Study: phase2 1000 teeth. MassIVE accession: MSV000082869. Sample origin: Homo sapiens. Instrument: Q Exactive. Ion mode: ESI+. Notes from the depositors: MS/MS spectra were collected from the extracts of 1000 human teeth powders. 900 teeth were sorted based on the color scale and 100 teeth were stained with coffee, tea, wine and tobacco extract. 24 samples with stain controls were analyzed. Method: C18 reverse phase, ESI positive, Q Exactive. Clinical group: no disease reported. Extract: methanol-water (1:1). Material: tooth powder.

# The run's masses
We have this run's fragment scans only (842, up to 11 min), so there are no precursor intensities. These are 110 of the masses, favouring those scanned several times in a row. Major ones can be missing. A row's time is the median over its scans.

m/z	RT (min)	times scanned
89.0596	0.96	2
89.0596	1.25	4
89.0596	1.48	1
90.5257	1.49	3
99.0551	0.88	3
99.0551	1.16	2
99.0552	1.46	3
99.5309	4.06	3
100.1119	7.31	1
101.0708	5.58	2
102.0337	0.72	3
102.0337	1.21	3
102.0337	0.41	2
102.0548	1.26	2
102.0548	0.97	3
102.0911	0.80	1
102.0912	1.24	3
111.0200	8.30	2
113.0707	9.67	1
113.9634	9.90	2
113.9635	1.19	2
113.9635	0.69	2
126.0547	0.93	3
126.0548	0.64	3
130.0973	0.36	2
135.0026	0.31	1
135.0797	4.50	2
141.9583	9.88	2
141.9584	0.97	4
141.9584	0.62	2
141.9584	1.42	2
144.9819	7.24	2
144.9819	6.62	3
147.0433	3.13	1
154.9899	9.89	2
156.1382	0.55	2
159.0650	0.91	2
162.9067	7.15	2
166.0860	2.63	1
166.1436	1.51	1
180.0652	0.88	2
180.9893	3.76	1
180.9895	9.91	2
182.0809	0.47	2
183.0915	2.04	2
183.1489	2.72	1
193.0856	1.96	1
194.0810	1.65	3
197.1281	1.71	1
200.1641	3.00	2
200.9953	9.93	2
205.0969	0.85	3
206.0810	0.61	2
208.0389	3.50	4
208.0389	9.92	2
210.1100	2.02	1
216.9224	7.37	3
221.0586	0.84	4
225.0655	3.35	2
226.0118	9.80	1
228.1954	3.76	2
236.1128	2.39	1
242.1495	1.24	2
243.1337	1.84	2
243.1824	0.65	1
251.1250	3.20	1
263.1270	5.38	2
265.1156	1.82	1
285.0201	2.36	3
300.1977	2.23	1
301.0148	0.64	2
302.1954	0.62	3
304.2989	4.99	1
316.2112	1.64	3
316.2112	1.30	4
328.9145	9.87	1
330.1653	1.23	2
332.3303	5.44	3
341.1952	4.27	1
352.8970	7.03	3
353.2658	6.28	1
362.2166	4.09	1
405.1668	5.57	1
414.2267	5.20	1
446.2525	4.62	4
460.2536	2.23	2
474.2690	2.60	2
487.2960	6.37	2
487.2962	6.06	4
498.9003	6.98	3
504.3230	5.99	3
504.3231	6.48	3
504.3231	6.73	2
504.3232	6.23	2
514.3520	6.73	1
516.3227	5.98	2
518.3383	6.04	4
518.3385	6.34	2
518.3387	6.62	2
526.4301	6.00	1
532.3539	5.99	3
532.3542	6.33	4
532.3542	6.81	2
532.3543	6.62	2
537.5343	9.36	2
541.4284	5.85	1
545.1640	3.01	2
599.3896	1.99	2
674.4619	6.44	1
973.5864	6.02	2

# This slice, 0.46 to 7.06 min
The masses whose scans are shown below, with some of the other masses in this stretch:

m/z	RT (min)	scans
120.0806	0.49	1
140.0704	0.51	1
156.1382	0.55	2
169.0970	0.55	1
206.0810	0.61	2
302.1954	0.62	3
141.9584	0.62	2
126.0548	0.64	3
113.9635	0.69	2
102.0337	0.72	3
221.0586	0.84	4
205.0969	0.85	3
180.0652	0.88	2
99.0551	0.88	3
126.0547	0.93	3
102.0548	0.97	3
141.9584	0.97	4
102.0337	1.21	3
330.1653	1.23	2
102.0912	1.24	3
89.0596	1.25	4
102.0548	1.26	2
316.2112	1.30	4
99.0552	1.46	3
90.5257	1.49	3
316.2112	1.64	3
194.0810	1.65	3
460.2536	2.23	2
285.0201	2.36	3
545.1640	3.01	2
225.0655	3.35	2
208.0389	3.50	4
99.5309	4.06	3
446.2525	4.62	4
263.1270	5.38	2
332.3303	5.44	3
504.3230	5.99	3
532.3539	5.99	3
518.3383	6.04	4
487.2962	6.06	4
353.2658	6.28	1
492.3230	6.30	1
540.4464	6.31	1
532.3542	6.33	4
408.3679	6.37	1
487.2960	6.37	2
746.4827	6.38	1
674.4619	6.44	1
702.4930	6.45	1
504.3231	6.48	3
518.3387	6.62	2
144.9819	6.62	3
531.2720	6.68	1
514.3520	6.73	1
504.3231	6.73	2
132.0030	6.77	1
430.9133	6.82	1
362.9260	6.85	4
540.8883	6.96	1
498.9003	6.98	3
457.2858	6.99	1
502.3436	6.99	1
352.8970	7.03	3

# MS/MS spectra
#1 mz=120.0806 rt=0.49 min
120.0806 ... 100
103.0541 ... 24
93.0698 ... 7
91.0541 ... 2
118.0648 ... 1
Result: Ion formula C8H10N+; adduct and structure open. (p = 1.00).
Peaks:
  91.0541 C7H7+ (CH3N lost)
  93.0698 C7H9+ (HCN lost)
  103.0541 C8H7+ (NH3 lost)
  120.0806 precursor

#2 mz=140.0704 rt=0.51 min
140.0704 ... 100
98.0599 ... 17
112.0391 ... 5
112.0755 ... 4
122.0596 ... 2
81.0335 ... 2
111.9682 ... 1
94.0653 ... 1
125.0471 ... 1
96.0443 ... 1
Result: Ion formula C7H10NO2+; adduct and structure open. (p = 1.00).
Peaks:
  81.0335 C5H5O+ (C2H5NO lost)
  94.0653 C6H8N+ (CH2O2 lost)
  98.0599 C5H8NO+ (C2H2O lost)
  112.0391 C5H6NO2+ (C2H4 lost)
  112.0755 C6H10NO+ (CO lost)
  122.0596 C7H8NO+ (H2O lost)
  140.0704 precursor

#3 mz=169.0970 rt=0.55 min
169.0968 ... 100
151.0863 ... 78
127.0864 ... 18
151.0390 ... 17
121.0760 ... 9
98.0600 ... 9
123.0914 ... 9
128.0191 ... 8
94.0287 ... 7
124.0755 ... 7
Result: Ion C8H13N2O2+, likely [M+H]+ of C8H12N2O2; structure open. (p = 0.74).
Peaks:
  94.0287 C5H4NO+ (C3H9NO lost)
  98.0600 C5H8NO+ (C3H5NO lost)
  121.0760 C7H9N2+ (CH4O2 lost)
  123.0914 C7H11N2+ (CH2O2 lost)
  124.0755 C7H10NO+ (CH3NO lost)
  127.0864 C6H11N2O+ (C2H2O lost)
  151.0863 C8H11N2O+ (H2O lost)
  169.0968 precursor

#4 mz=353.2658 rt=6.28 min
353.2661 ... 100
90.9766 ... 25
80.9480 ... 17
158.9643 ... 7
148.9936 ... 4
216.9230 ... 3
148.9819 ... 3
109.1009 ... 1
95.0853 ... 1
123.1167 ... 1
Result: Ion formula C19H38NaO4+; adduct and structure open. This scan alone may not settle the call.

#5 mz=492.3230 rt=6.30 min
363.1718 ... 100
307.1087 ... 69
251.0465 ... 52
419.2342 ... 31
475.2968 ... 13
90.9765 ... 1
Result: Tentatively bis(2,4-ditert-butylphenyl) hydrogen phosphate, CC(C)(C)c1ccc(OP(=O)(O)Oc2ccc(C(C)(C)C)cc2C(C)(C)C)c(C(C)(C)C)c1 (C28H43O4P, [M+NH4]+). (p = 0.64).
Peaks:
  251.0465 C12H12O4P+
  307.1087 C16H20O4P+
  363.1718 C20H28O4P+
  419.2342 C24H36O4P+ (C4H11N lost)
  475.2968 C28H44O4P+ (NH3 lost)
Possible structures for C28H43O4P [M+NH4]+ (probability):
  bis(2,4-ditert-butylphenyl) hydrogen phosphate, CC(C)(C)c1ccc(OP(=O)(O)Oc2ccc(C(C)(C)C)cc2C(C)(C)C)c(C(C)(C)C)c1 (64%)
  bis(2,6-ditert-butylphenyl) hydrogen phosphate, CC(C)(C)c1cccc(C(C)(C)C)c1OP(=O)(O)Oc1c(C(C)(C)C)cccc1C(C)(C)C (4%)
  bis(3,5-ditert-butylphenyl) hydrogen phosphate, CC(C)(C)c1cc(OP(=O)(O)Oc2cc(C(C)(C)C)cc(C(C)(C)C)c2)cc(C(C)(C)C)c1 (3%)
  other (29%)

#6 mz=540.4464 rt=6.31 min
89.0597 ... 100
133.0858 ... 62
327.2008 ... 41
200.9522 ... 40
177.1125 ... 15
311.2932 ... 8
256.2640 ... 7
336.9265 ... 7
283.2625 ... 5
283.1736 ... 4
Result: [M+NH4]+ of C28H58O8; a weak lead is CCCCCCCCCCCCCCOCCOCCOCCOCCOCCOCCOCCO or something close to it. (p = 0.58).
Peaks:
  256.2640 C16H34NO+
  283.1736 C12H27O7+
  283.2625 C18H35O2+
  327.2008 C14H31O8+

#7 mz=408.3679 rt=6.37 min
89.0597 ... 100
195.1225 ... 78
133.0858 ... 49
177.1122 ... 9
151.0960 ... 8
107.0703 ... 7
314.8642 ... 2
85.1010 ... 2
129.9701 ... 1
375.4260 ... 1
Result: [M+NH4]+ of C22H46O5; a weak lead is 2-[2-[2-(2-tetradecoxyethoxy)ethoxy]ethoxy]ethanol, CCCCCCCCCCCCCCOCCOCCOCCOCCO or something close to it. (p = 0.65).
Peaks:
  107.0703 C4H11O3+
  151.0960 C6H15O4+
  195.1225 C8H19O5+

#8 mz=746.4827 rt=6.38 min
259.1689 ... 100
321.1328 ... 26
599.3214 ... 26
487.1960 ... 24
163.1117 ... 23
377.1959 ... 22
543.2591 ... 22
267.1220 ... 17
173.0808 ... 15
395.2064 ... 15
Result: Ion C42H68NO10+, likely [M+NH4]+ of C42H64O10; structure open. (p = 0.88).
Peaks:
  163.1117 C11H15O+
  173.0808 C8H13O4+
  259.1689 C17H23O2+
  267.1220 C14H19O5+
  321.1328 C17H21O6+
  377.1959 C21H29O6+
  395.2064 C21H31O7+
Possible structures for C42H64O10 [M+NH4]+ (probability):
  CC(C)(C)c1cc(CCC(=O)OCC(CO)(COC(=O)CCO)COC(=O)CCc2cc(C(C)(C)C)c(O)c(C(C)(C)C)c2)cc(C(C)(C)C)c1O (in silico) (6%)
  CC(C)(C)c1cc(CCC(=O)OCC(CO)(COCCC(=O)O)COC(=O)CCc2cc(C(C)(C)C)c(O)c(C(C)(C)C)c2)cc(C(C)(C)C)c1O (in silico) (6%)
  other (88%)

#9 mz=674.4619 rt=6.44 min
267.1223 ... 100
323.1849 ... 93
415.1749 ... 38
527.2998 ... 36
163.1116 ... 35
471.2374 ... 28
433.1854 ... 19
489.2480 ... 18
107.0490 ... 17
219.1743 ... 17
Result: Likely CC(C)(C)c1cc(CCC(=O)OCC(CO)(CO)COC(=O)CCc2cc(C(C)(C)C)c(O)c(C(C)(C)C)c2)cc(C(C)(C)C)c1O (C39H60O8, [M+NH4]+). (p = 0.77).
Peaks:
  107.0490 C7H7O+ hydroxybenzyl
  163.1116 C11H15O+
  219.1743 C15H23O+ (piece *Cc1cc(C(C)(C)C)c(O)c(C(C)(C)C)c1)
  267.1223 C14H19O5+
  323.1849 C18H27O5+
  433.1854 C23H29O8+
  489.2480 C27H37O8+
Possible structures for C39H60O8 [M+NH4]+ (probability):
  CC(C)(C)c1cc(CCC(=O)OCC(CO)(CO)COC(=O)CCc2cc(C(C)(C)C)c(O)c(C(C)(C)C)c2)cc(C(C)(C)C)c1O (77%)
  other (23%)

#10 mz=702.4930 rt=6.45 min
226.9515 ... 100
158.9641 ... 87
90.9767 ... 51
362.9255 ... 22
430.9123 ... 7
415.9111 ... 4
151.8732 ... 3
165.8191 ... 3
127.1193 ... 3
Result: Ion formula probably C41H68NO8+. This scan alone may not settle the call. Much of the strong signal is not assigned to this ion.

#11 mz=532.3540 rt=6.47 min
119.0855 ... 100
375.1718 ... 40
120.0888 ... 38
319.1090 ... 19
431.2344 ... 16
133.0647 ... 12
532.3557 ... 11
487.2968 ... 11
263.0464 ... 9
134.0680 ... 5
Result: Precursor loses C2H7N to 487.2968. Low-mass fragments fit 119.0855 C9H11+.

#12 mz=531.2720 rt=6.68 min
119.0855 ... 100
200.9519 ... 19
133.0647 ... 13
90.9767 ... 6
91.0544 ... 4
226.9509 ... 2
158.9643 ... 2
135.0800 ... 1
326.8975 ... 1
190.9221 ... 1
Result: Ion formula probably C31H40NaO6+. This ion alone may not settle the call. (p = 0.65).
Peaks:
  119.0855 C9H11+
  133.0647 C9H9O+

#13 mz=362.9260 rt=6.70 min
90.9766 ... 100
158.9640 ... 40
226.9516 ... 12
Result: Reads as salt cluster ion. (p = 0.94)

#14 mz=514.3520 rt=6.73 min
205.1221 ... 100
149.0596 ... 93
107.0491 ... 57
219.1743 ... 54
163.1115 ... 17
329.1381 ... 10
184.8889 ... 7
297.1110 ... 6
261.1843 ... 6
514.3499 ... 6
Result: Ion C31H48NO5+, likely [M+NH4]+ of C31H44O5; structure open. (p = 0.88).
Peaks:
  107.0491 C7H7O+
  149.0596 C9H9O2+
  163.1115 C11H15O+
  205.1221 C13H17O2+
  219.1743 C15H23O+
  261.1843 C17H25O2+
  329.1381 C19H21O5+
  514.3499 precursor
Possible structures for C31H44O5 [M+NH4]+ (probability):
  Cc1cc(CCC(=O)O)cc(C(C)(C)C)c1OC(=O)CCc1cc(C(C)(C)C)c(O)c(C(C)(C)C)c1 (15%)
  other (85%)

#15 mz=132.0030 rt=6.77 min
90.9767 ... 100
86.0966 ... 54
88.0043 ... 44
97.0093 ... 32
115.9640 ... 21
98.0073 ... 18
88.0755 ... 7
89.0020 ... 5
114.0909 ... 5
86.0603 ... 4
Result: No annotation.

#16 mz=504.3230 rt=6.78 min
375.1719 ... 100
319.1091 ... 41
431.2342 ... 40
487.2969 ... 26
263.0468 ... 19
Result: Tentatively CC(C)(C)c1cc2c(c(C(C)(C)C)c1)OP(=O)(O)Oc1c(cc(C(C)(C)C)cc1C(C)(C)C)C2 (C29H43O4P, [M+NH4]+). (p = 0.63).
Peaks:
  263.0468 C13H12O4P+
  319.1091 C17H20O4P+
  375.1719 C21H28O4P+
  431.2342 C25H36O4P+ (C4H11N lost)
  487.2969 C29H44O4P+ (NH3 lost)
Possible structures for C29H43O4P [M+NH4]+ (probability):
  CC(C)(C)c1cc2c(c(C(C)(C)C)c1)OP(=O)(O)Oc1c(cc(C(C)(C)C)cc1C(C)(C)C)C2 (63%)
  other (37%)

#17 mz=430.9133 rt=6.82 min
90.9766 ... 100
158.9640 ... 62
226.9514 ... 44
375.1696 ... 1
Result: Reads as salt cluster ion. (p = 0.84)

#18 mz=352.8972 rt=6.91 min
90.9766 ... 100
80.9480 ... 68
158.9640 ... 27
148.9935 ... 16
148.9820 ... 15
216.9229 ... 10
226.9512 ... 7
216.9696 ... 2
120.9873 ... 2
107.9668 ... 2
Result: Reads as inorganic or metal-containing ion. (p = 0.80)

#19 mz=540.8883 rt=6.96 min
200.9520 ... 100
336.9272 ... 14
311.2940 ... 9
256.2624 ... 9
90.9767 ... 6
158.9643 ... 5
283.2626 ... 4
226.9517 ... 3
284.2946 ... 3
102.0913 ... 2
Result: Reads as inorganic or metal-containing ion. (p = 0.80)

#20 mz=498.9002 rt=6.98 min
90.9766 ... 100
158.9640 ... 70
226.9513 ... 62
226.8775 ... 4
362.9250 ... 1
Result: Reads as salt cluster ion. (p = 0.96)

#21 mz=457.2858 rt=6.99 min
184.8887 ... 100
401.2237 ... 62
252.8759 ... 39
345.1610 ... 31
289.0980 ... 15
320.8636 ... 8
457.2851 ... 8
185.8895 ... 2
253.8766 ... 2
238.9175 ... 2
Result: Ion formula probably C28H42O3P+. This scan alone may not settle the call. Much of the strong signal is not assigned to this ion.

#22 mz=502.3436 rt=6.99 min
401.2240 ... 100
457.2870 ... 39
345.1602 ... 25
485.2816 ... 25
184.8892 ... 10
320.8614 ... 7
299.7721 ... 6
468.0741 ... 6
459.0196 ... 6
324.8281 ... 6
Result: Precursor loses C2H7N to 457.2870. Formula candidates: C30H49NO3P+, score 0.10.

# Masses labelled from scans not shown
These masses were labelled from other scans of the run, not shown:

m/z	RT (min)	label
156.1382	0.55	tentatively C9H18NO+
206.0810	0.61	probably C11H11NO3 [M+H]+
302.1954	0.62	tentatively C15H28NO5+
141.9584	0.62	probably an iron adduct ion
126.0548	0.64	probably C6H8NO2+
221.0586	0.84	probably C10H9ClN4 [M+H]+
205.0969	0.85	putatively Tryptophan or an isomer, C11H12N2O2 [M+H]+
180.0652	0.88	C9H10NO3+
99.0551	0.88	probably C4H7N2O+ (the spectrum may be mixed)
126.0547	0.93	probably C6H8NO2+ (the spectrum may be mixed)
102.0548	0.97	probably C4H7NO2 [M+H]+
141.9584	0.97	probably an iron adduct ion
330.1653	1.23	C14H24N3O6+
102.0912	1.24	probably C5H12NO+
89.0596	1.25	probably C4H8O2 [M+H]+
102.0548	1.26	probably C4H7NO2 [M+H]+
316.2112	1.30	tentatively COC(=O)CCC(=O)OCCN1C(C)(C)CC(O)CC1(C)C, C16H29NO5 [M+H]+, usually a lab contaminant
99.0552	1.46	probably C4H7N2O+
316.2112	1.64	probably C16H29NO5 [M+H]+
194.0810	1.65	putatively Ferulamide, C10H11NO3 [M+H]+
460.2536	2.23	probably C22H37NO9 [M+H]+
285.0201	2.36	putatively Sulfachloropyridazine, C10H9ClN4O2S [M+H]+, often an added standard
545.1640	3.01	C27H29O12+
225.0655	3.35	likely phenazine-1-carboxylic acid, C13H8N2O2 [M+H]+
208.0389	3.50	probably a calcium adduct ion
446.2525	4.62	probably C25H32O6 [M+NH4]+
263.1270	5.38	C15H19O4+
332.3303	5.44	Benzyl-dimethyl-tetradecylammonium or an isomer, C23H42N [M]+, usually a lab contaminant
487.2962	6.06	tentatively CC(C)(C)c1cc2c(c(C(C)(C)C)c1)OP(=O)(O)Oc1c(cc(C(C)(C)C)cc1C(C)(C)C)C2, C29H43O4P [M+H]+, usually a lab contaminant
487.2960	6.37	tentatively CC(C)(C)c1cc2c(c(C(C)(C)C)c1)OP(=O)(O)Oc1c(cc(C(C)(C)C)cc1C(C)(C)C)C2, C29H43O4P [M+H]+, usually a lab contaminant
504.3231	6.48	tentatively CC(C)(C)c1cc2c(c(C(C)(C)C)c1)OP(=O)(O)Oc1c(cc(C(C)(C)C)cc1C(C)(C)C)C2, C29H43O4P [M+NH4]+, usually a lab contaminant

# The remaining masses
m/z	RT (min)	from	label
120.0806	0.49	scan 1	C8H10N+
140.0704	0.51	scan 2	C7H10NO2+
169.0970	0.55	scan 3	probably C8H12N2O2 [M+H]+
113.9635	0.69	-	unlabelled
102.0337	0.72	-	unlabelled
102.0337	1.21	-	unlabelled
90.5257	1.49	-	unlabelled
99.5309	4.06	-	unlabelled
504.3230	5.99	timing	probably [M+NH4]+ of the molecule that gives 487.2962 (C29H43O4P), usually a lab contaminant
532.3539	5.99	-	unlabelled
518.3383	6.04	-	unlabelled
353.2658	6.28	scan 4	probably C19H38NaO4+
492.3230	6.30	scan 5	tentatively bis(2,4-ditert-butylphenyl) hydrogen phosphate, C28H43O4P [M+NH4]+, usually a lab contaminant
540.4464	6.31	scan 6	tentatively CCCCCCCCCCCCCCOCCOCCOCCOCCOCCOCCOCCO or an isomer, C28H58O8 [M+NH4]+, usually a lab contaminant
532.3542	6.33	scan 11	unlabelled
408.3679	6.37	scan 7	tentatively 2-[2-[2-(2-tetradecoxyethoxy)ethoxy]ethoxy]ethanol or an isomer, C22H46O5 [M+NH4]+, usually a lab contaminant
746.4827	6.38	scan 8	probably C42H64O10 [M+NH4]+
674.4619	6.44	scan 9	likely CC(C)(C)c1cc(CCC(=O)OCC(CO)(CO)COC(=O)CCc2cc(C(C)(C)C)c(O)c(C(C)(C)C)c2)cc(C(C)(C)C)c1O, C39H60O8 [M+NH4]+, usually a lab contaminant
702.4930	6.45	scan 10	tentatively C41H68NO8+ (the spectrum may be mixed)
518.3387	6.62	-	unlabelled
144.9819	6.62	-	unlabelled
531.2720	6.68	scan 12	tentatively C31H40NaO6+
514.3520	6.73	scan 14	probably C31H44O5 [M+NH4]+
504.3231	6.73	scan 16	tentatively CC(C)(C)c1cc2c(c(C(C)(C)C)c1)OP(=O)(O)Oc1c(cc(C(C)(C)C)cc1C(C)(C)C)C2, C29H43O4P [M+NH4]+, usually a lab contaminant
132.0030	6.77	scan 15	unlabelled
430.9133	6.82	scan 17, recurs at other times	probably a salt cluster ion (perhaps background, or a peak's tail)
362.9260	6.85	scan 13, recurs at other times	probably a salt cluster ion (perhaps background, or a peak's tail)
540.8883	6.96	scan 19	probably an inorganic or metal-containing ion
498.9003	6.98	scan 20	probably a salt cluster ion
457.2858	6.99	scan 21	tentatively C28H42O3P+ (the spectrum may be mixed)
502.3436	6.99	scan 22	unlabelled
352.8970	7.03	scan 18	probably an inorganic or metal-containing ion

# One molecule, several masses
- At 6.06 min, 2 masses probably come from one molecule, tentatively CC(C)(C)c1cc2c(c(C(C)(C)C)c1)OP(=O)(O)Oc1c(cc(C(C)(C)C)cc1C(C)(C)C)C2 (C29H43O4P), usually a lab contaminant: 487.2962 [M+H]+ and 504.3230 [M+NH4]+.